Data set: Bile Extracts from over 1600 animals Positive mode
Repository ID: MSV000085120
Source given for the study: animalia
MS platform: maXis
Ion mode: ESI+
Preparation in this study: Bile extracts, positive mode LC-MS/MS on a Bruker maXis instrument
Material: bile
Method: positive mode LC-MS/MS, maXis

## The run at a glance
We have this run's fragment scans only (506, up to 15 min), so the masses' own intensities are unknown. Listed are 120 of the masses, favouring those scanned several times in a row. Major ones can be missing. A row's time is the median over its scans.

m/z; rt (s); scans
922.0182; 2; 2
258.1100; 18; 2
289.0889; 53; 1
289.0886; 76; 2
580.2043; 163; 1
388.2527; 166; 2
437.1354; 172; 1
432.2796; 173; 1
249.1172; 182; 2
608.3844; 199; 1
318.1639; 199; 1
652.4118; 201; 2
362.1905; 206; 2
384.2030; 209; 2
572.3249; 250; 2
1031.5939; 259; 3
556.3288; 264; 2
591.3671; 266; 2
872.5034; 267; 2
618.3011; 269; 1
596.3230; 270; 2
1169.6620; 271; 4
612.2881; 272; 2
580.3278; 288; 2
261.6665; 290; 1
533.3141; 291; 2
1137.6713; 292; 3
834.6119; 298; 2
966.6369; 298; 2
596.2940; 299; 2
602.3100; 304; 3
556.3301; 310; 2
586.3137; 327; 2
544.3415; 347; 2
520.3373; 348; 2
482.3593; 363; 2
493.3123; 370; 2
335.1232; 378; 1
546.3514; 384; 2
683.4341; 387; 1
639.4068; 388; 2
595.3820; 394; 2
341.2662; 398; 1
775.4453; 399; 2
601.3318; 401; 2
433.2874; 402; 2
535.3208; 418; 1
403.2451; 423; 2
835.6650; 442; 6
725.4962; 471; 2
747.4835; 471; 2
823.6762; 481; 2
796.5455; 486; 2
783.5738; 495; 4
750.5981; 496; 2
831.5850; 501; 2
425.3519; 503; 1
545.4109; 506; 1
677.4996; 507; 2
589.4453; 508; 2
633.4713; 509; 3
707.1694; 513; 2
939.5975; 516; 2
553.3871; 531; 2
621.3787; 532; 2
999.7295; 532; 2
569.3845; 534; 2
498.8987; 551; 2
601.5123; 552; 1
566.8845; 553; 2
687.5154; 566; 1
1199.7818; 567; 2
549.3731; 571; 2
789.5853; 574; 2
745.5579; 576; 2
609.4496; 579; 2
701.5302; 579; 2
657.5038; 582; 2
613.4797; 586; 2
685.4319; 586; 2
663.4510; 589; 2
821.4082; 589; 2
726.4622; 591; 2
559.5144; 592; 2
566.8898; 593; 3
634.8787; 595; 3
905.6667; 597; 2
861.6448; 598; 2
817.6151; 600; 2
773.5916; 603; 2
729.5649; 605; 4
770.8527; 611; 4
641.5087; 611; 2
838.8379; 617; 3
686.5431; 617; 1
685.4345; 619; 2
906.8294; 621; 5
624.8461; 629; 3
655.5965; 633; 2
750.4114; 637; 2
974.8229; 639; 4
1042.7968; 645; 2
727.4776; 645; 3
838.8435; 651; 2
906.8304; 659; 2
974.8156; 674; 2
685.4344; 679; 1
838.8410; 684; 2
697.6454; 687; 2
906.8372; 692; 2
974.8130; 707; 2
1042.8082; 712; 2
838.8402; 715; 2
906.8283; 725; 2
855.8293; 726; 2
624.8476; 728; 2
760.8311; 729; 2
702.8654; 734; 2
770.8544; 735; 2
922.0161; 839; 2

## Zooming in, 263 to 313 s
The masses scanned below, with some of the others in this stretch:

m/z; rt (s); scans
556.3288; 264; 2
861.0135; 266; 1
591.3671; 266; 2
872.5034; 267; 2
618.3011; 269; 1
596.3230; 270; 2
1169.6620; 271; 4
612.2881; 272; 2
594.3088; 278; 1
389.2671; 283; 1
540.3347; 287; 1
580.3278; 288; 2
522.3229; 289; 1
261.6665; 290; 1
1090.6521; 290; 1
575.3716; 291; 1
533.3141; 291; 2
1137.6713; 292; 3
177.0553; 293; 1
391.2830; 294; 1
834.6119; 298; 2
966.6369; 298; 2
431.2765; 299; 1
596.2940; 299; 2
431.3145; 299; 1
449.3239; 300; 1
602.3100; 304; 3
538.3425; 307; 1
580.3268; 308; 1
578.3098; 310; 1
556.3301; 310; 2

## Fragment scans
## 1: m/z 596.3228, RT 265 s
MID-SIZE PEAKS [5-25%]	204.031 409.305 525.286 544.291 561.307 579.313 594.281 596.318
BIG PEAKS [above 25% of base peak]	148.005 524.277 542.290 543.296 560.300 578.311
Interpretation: C29H51NO8S, [M+Na]+, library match (level 2). SMILES CC(CCC(O)C(C)C(=O)NCCS(=O)(=O)O)C1CCC2C3C(O)CC4CC(O)CCC4(C)C3CC(O)C12C.
Peak assignments:
409.305 = C26H42NaO2+
578.311 = C29H49NNaO7S+ loss of H2O
596.318 = precursor

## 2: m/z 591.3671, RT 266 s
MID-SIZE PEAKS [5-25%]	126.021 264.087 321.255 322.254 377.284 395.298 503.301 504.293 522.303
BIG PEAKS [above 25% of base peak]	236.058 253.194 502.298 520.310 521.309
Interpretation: Elutes with scan 1, and the two masses fit one molecule, C29H51NO8S, as [M+Na]+ there and [M+NH4]+ here. Tentatively CC(CCC(O)C(C)C(=O)NCCS(=O)(=O)O)C1CCC2C3C(O)CC4CC(O)CCC4(C)C3CC(O)C12C (C29H51NO8S, [M+NH4]+). (p = 0.58).
Possible structures for C29H51NO8S [M+NH4]+ (probability):
58% CC(CCC(O)C(C)C(=O)NCCS(=O)(=O)O)C1CCC2C3C(O)CC4CC(O)CCC4(C)C3CC(O)C12C
42% not listed
Peak assignments:
236.058 = C8H14NO5S+
253.194 = C19H25+
264.087 = C13H14NO5+
502.298 = C29H44NO4S+
520.310 = C29H46NO5S+
521.309 = C26H49O8S+ loss of C3H6N2

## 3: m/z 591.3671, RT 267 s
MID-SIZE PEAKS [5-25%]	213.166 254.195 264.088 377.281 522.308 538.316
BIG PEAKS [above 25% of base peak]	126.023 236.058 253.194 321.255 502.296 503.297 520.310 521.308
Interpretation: Appears at about the same time as scan 1, and together they fit one molecule, C29H51NO8S, as [M+Na]+ there and [M+NH4]+ here. Tentatively CC(CCC(O)C(C)C(=O)NCCS(=O)(=O)O)C1CCC2C3C(O)CC4CC(O)CCC4(C)C3CC(O)C12C (C29H51NO8S, [M+NH4]+). (p = 0.58).
Possible structures for C29H51NO8S [M+NH4]+ (probability):
58% CC(CCC(O)C(C)C(=O)NCCS(=O)(=O)O)C1CCC2C3C(O)CC4CC(O)CCC4(C)C3CC(O)C12C
42% not listed
Peak assignments:
126.023 = C2H8NO3S+
213.166 = C13H25S+
236.058 = C8H14NO5S+
253.194 = C19H25+
502.296 = C29H44NO4S+
520.310 = C29H46NO5S+
522.308 = C25H48NO8S+ loss of C4H7N
538.316 = C29H48NO6S+ loss of 2 H2O + NH3

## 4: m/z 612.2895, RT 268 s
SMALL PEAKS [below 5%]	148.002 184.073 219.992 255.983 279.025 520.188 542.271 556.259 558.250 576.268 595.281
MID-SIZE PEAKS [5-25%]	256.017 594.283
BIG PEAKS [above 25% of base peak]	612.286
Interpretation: Precursor loses H2O to 594.283, 2 H2O to 576.268.

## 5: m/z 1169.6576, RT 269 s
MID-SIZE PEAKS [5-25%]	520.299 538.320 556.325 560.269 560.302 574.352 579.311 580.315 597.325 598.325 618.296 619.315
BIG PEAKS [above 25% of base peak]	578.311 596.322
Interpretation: Elutes with scan 1, and the two masses fit one molecule, C29H51NO8S, as [M+Na]+ there and [2M+Na]+ here. So this ion is probably C58H102N2NaO16S2+.

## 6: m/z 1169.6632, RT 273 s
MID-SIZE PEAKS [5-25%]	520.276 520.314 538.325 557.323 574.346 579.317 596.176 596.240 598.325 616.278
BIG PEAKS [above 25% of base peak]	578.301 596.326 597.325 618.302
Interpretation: Elutes with scan 1, and the two masses fit one molecule, C29H51NO8S, as [M+Na]+ there and [2M+Na]+ here. That would make the ion C58H102N2NaO16S2+.

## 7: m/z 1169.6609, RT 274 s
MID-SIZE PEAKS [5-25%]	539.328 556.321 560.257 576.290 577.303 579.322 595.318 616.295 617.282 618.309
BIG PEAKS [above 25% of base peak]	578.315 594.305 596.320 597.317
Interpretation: Appears at about the same time as scan 1, and the two masses fit one molecule, C29H51NO8S, as [M+Na]+ there and [2M+Na]+ here. That would make the ion C58H102N2NaO16S2+.

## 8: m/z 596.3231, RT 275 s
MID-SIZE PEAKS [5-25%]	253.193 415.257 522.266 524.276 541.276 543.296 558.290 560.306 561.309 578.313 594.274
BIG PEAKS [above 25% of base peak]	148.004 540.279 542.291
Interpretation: [M+Na]+ of C29H51NO8S; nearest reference CC(CCC(O)C(C)C(=O)NCCS(=O)(=O)O)C1CCC2C3C(O)CC4CC(O)CCC4(C)C3CC(O)C12C, or a close isomer.
Peak assignments:
578.313 = C29H49NNaO7S+ loss of H2O

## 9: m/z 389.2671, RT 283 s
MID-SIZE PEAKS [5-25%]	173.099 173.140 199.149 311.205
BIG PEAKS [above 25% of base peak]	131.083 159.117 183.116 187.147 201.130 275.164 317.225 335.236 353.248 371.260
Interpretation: Ion formula C24H37O4+; adduct and structure open. (p = 1.00).
Peak assignments:
159.117 = C12H15+
183.116 = C14H15+
187.147 = C14H19+
199.149 = C15H19+
275.164 = C17H23O3+
317.225 = C24H29+
335.236 = C24H31O+ loss of 3 H2O
353.248 = C24H33O2+ loss of 2 H2O
371.260 = C24H35O3+ loss of H2O

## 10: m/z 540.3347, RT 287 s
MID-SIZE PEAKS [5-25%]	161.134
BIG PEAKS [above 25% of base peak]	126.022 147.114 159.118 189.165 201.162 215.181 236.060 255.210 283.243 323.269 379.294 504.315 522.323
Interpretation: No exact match. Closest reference: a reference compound, CC(CCC(O)C(C)C(=O)NCCS(=O)(=O)O)C1CCC2C3C(O)CC4CC(O)CCC4(C)C3CC(O)C12C ([M+H-2H2O]+ 538.3197), shifted by +2.0157 (+H2). (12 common, 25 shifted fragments) That gives C29H50NO6S+. Reads as two more hydrogens (a reduced form). Treat the relationship as a lead only.
Peak assignments:
126.022 = C2H8NO3S+
189.165 = C14H21+
201.162 = C15H21+
215.181 = C16H23+
236.060 = C8H14NO5S+
255.210 = C19H27+
504.315 = C29H46NO4S+ loss of 2 H2O
522.323 = C29H48NO5S+ loss of H2O

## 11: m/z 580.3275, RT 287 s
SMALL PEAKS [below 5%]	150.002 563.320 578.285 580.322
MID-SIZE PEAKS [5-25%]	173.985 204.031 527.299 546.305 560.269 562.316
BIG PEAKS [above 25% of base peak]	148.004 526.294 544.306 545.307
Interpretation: Likely formula C29H51NO7S ([M+Na]+, ion C29H51NNaO7S+). (p = 0.99).
Peak assignments:
148.004 = C2H7NNaO3S+
173.985 = C5H4NO4S+
562.316 = C29H49NNaO6S+ loss of H2O
580.322 = precursor

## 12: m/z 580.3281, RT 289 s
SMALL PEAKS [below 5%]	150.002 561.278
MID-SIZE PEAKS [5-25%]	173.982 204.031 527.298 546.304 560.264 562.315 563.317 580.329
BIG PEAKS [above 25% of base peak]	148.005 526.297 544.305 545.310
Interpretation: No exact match. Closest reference: Taurodeoxycholic acid, CC(CCC(=O)NCCS(=O)(=O)O)C1CCC2C3CCC4CC(O)CCC4(C)C3CC(O)C12C ([M+Na]+ 522.2860), shifted by +58.0419 (+C3H6O). (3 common, 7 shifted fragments) Ion C29H51NNaO7S+, neutral C29H51NO7S. Treat the relationship as a lead only.
Peak assignments:
148.005 = C2H7NNaO3S+
562.315 = C29H49NNaO6S+ loss of H2O
580.329 = precursor

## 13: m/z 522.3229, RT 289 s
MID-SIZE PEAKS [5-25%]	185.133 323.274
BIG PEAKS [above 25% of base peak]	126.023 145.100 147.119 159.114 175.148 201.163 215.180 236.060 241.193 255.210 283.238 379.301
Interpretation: Likely formula C29H51NO7S ([M+H-2H2O]+, ion C29H48NO5S+). (p = 0.76). Likely class: Steroids and steroid derivatives.
Possible structures for C29H51NO7S [M+H-2H2O]+ (probability):
11% CC(CCC(O)C(C)C(=O)NCCS(=O)(=O)O)C1CCC2C3C(O)CC4CC(O)CCC4(C)C3CCC12C (in silico)
89% not listed
Peak assignments:
145.100 = C11H13+
147.119 = C8H19S+
175.148 = C13H19+
185.133 = C14H17+
201.163 = C15H21+
215.180 = C16H23+
236.060 = C8H14NO5S+
241.193 = C18H25+
255.210 = C19H27+

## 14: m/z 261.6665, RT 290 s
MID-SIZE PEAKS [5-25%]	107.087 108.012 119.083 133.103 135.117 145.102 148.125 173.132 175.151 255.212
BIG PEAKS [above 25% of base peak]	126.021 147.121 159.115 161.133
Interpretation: Unknown.

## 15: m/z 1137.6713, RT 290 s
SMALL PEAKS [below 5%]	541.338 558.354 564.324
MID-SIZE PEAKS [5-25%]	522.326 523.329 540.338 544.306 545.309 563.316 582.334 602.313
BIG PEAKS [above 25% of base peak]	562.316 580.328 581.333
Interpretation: Elutes with scan 11, and the two masses fit one molecule, C29H51NO7S, as [M+Na]+ there and [2M+Na]+ here. That would make the ion C58H102N2NaO14S2+.

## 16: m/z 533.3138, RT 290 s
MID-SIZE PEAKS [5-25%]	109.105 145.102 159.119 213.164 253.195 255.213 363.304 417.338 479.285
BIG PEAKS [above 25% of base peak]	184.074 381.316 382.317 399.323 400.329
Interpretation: C27H48O8S, [M+H]+: CC(CCCC(C)(O)COS(=O)(=O)O)C1CCC2C3C(O)CC4CC(O)CCC4(C)C3CC(O)C12C or an isomer (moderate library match).
Peak assignments:
145.102 = C11H13+
159.119 = C9H19S+
213.164 = C16H21+
253.195 = C19H25+
255.213 = C16H31S+
381.316 = C24H45OS+
417.338 = C24H49O3S+
479.285 = C27H43O5S+ loss of 3 H2O

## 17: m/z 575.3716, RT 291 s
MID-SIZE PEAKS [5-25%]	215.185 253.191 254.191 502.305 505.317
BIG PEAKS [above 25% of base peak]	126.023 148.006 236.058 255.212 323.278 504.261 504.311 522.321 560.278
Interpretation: Comes out with scan 11, and together they fit one molecule, C29H51NO7S, as [M+Na]+ there and [M+NH4]+ here. That would make the ion C29H55N2O7S+.
Possible structures for C29H51NO7S [M+NH4]+ (probability):
17% CC(CCC(O)C(C)C(=O)NCCS(=O)(=O)O)C1CCC2C3C(O)CC4CC(O)CCC4(C)C3CCC12C (in silico)
83% not listed
Peak assignments:
148.006 = C4H6NO3S+
236.058 = C8H14NO5S+
253.191 = C14H25N2O2+
254.191 = C18H24N+
323.278 = C21H39S+
504.311 = C29H46NO4S+
522.321 = C29H48NO5S+ loss of 2 H2O + NH3

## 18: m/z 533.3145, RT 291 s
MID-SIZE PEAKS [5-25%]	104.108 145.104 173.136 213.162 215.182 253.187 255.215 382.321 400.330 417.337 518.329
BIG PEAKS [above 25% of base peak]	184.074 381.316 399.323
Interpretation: Unknown.

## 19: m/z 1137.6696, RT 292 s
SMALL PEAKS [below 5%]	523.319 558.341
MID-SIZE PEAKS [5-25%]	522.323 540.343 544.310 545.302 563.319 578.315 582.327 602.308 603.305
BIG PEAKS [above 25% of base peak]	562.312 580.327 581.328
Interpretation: Appears at about the same time as scan 11, and the two masses fit one molecule, C29H51NO7S, as [M+Na]+ there and [2M+Na]+ here. The ion is then C58H102N2NaO14S2+.

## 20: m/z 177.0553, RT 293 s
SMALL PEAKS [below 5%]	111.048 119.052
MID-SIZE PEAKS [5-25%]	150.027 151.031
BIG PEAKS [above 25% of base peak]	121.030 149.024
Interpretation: Best ion formula, uncertain: C10H9O3+. A better scan would help confirm this. (p = 0.84).
Possible structures for C10H10O4 [M+H-H2O]+ (probability):
43% Monoethyl phthalate, CCOC(=O)c1ccccc1C(=O)O
57% not listed
Peak assignments:
149.024 = C8H5O3+ loss of C2H4

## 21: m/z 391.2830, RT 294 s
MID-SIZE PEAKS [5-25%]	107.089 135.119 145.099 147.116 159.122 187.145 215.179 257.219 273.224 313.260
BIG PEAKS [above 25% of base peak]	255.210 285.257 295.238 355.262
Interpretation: Ion formula C24H39O4+; adduct and structure open. Much of the strong signal is not assigned to this ion.

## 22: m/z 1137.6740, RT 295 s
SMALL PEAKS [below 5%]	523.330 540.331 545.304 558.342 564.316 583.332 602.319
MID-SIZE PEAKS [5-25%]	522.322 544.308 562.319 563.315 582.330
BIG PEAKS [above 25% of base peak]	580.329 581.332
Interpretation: Appears at about the same time as scan 11, and together they fit one molecule, C29H51NO7S, as [M+Na]+ there and [2M+Na]+ here. So this ion is probably C58H102N2NaO14S2+.

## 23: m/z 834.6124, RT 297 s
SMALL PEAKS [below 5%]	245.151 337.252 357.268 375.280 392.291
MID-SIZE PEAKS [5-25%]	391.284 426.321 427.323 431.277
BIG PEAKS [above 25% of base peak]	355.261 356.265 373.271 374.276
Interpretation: Ion formula C48H84NO10+; adduct and structure open. (p = 0.97).
Peak assignments:
337.252 = C24H33O+
355.261 = C24H35O2+
373.271 = C24H37O3+
391.284 = C24H39O4+
426.321 = C24H44NO5+
431.277 = C26H39O5+

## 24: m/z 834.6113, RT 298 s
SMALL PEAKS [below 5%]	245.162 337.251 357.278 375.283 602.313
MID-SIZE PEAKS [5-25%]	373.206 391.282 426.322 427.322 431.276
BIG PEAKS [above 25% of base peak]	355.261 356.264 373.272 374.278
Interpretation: Ion formula C48H84NO10+; adduct and structure open. (p = 0.97).
Peak assignments:
337.251 = C24H33O+
355.261 = C24H35O2+
373.206 = C15H33O10+
373.272 = C24H37O3+
391.282 = C24H39O4+
426.322 = C24H44NO5+
431.276 = C26H39O5+

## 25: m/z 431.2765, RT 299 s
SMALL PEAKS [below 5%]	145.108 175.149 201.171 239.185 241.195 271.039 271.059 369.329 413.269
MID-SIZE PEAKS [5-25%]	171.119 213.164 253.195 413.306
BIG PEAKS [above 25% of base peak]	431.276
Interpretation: Ion formula C24H40NaO5+; adduct and structure open. A better scan would help confirm this.

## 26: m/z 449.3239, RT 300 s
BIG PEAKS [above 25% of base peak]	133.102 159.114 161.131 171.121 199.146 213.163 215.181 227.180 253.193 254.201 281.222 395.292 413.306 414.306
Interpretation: [M+H-H2O]+ of C27H46O6; probably CC(CCCC(CO)C(=O)O)C1CCC2C3C(O)CC4CC(O)CCC4(C)C3CC(O)C12C or a near isomer.

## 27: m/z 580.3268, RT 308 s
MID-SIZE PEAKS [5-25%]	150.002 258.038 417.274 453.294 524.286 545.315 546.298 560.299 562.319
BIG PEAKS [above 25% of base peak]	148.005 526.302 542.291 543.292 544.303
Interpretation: [M+Na]+ of C29H51NO7S; a weak lead is CC(CCCC(C)C1CCC2C3C(O)CC4CC(O)CCC4(C)C3CC(O)C12C)C(=O)NCCS(=O)(=O)O or something close to it. (p = 0.50).
Possible structures for C29H51NO7S [M+Na]+ (probability):
10% CC(CCCC(C)C1CCC2C3C(O)CC4CC(O)CCC4(C)C3CC(O)C12C)C(=O)NCCS(=O)(=O)O
5% CC(CCC(O)C(C)C(=O)NCCS(=O)(=O)O)C1CCC2C3C(O)CC4CC(O)CCC4(C)C3CCC12C (in silico)
85% not listed
Peak assignments:
148.005 = C2H7NNaO3S+
562.319 = C29H49NNaO6S+ loss of H2O

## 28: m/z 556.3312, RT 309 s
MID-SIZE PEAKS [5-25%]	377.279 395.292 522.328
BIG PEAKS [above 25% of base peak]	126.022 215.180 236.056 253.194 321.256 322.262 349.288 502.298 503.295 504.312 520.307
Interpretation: Ion formula C29H50NO7S+; adduct and structure open. (p = 1.00).
Peak assignments:
126.022 = C2H8NO3S+
215.180 = C16H23+
236.056 = C11H10NO5+
253.194 = C19H25+
349.288 = C26H37+
395.292 = C27H39O2+
502.298 = C29H44NO4S+ loss of 3 H2O
520.307 = C29H46NO5S+ loss of 2 H2O

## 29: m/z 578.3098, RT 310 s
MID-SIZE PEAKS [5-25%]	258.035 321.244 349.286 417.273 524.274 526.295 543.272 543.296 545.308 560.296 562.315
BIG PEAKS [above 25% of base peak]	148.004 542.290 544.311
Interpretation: Likely formula C29H49NO7S ([M+Na]+, ion C29H49NNaO7S+). (p = 0.96). Likely class: Steroids and steroid derivatives.
Possible structures for C29H49NO7S [M+Na]+ (probability):
6% CC(C=CCC(C)C1CCC2C3C(O)CC4CC(O)CCC4(C)C3CC(O)C12C)C(=O)NCCS(=O)(=O)O (in silico)
5% CC(CC=CC(CO)C(=O)NCCS(=O)(=O)O)C1CCC2C3C(O)CC4CC(O)CCC4(C)C3CCC12C (in silico)
89% not listed

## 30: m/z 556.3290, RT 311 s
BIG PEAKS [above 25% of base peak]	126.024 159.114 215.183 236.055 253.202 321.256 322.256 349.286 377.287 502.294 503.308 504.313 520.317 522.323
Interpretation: Elutes with scan 29, and together they fit one molecule, C29H49NO7S, as [M+Na]+ there and [M+H]+ here. So this ion is probably C29H50NO7S+.
Possible structures for C29H49NO7S [M+H]+ (probability):
23% CC(C(=O)CCC(C)C1CCC2C3C(O)CC4CC(O)CCC4(C)C3CCC12C)C(=O)NCCS(=O)(=O)O (in silico)
77% not listed
Peak assignments:
215.183 = C13H27S+
236.055 = C11H10NO5+
349.286 = C26H37+

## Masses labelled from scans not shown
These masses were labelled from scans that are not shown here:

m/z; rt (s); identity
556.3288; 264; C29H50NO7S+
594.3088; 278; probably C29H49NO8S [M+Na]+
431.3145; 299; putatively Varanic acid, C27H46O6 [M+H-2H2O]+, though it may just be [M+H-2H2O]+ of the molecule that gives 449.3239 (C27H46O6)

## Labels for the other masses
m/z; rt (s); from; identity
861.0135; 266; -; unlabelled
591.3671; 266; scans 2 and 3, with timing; probably [M+NH4]+ of the molecule that gives 596.3230 (C29H51NO8S)
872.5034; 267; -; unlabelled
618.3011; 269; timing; probably [M+2Na-H]+ of the molecule that gives 596.3230 (C29H51NO8S)
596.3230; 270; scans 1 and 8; putatively CC(CCC(O)C(C)C(=O)NCCS(=O)(=O)O)C1CCC2C3C(O)CC4CC(O)CCC4(C)C3CC(O)C12C, C29H51NO8S [M+Na]+
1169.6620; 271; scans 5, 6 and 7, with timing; probably [2M+Na]+ of the molecule that gives 596.3230 (C29H51NO8S)
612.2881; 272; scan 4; unlabelled
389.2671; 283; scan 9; C24H37O4+
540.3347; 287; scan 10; C29H50NO6S+
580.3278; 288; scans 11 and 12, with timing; probably [M+Na]+ of the molecule that gives 575.3716 (C29H51NO7S)
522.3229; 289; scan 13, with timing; probably [M+H-2H2O]+ of the molecule that gives 575.3716 (C29H51NO7S)
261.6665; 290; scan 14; unlabelled
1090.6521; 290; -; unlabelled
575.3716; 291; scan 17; probably C29H51NO7S [M+NH4]+
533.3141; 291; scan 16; tentatively CC(CCCC(C)(O)COS(=O)(=O)O)C1CCC2C3C(O)CC4CC(O)CCC4(C)C3CC(O)C12C or an isomer, C27H48O8S [M+H]+
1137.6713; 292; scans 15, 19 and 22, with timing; probably [2M+Na]+ of the molecule that gives 575.3716 (C29H51NO7S)
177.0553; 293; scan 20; tentatively C10H9O3+
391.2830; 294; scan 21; probably C24H39O4+ (the spectrum may be mixed)
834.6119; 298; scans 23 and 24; C48H84NO10+
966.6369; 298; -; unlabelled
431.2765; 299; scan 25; probably C24H40NaO5+
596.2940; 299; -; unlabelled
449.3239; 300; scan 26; likely CC(CCCC(CO)C(=O)O)C1CCC2C3C(O)CC4CC(O)CCC4(C)C3CC(O)C12C or an isomer, C27H46O6 [M+H-H2O]+
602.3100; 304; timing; probably [M+2Na-H]+ of the molecule that gives 580.3268 (C29H51NO7S)
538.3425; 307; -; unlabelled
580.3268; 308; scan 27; tentatively CC(CCCC(C)C1CCC2C3C(O)CC4CC(O)CCC4(C)C3CC(O)C12C)C(=O)NCCS(=O)(=O)O or an isomer, C29H51NO7S [M+Na]+
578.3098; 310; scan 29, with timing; probably [M+Na]+ of the molecule that gives 556.3301 (C29H49NO7S)
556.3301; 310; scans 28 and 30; probably C29H49NO7S [M+H]+

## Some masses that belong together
- At 270 s, 4 masses probably come from one molecule, putatively CC(CCC(O)C(C)C(=O)NCCS(=O)(=O)O)C1CCC2C3C(O)CC4CC(O)CCC4(C)C3CC(O)C12C (C29H51NO8S): 596.3230 [M+Na]+, 591.3671 [M+NH4]+, 618.3011 [M+2Na-H]+ and 1169.6620 [2M+Na]+.
- At 291 s, 4 masses probably come from one molecule, C29H51NO7S: 575.3716 [M+NH4]+, 580.3278 [M+Na]+, 522.3229 [M+H-2H2O]+ and 1137.6713 [2M+Na]+.
- At 308 s, 2 masses probably come from one molecule, tentatively CC(CCCC(C)C1CCC2C3C(O)CC4CC(O)CCC4(C)C3CC(O)C12C)C(=O)NCCS(=O)(=O)O or an isomer (C29H51NO7S): 580.3268 [M+Na]+ and 602.3100 [M+2Na-H]+.
- At 310 s, 2 masses probably come from one molecule, C29H49NO7S: 556.3301 [M+H]+ and 578.3098 [M+Na]+.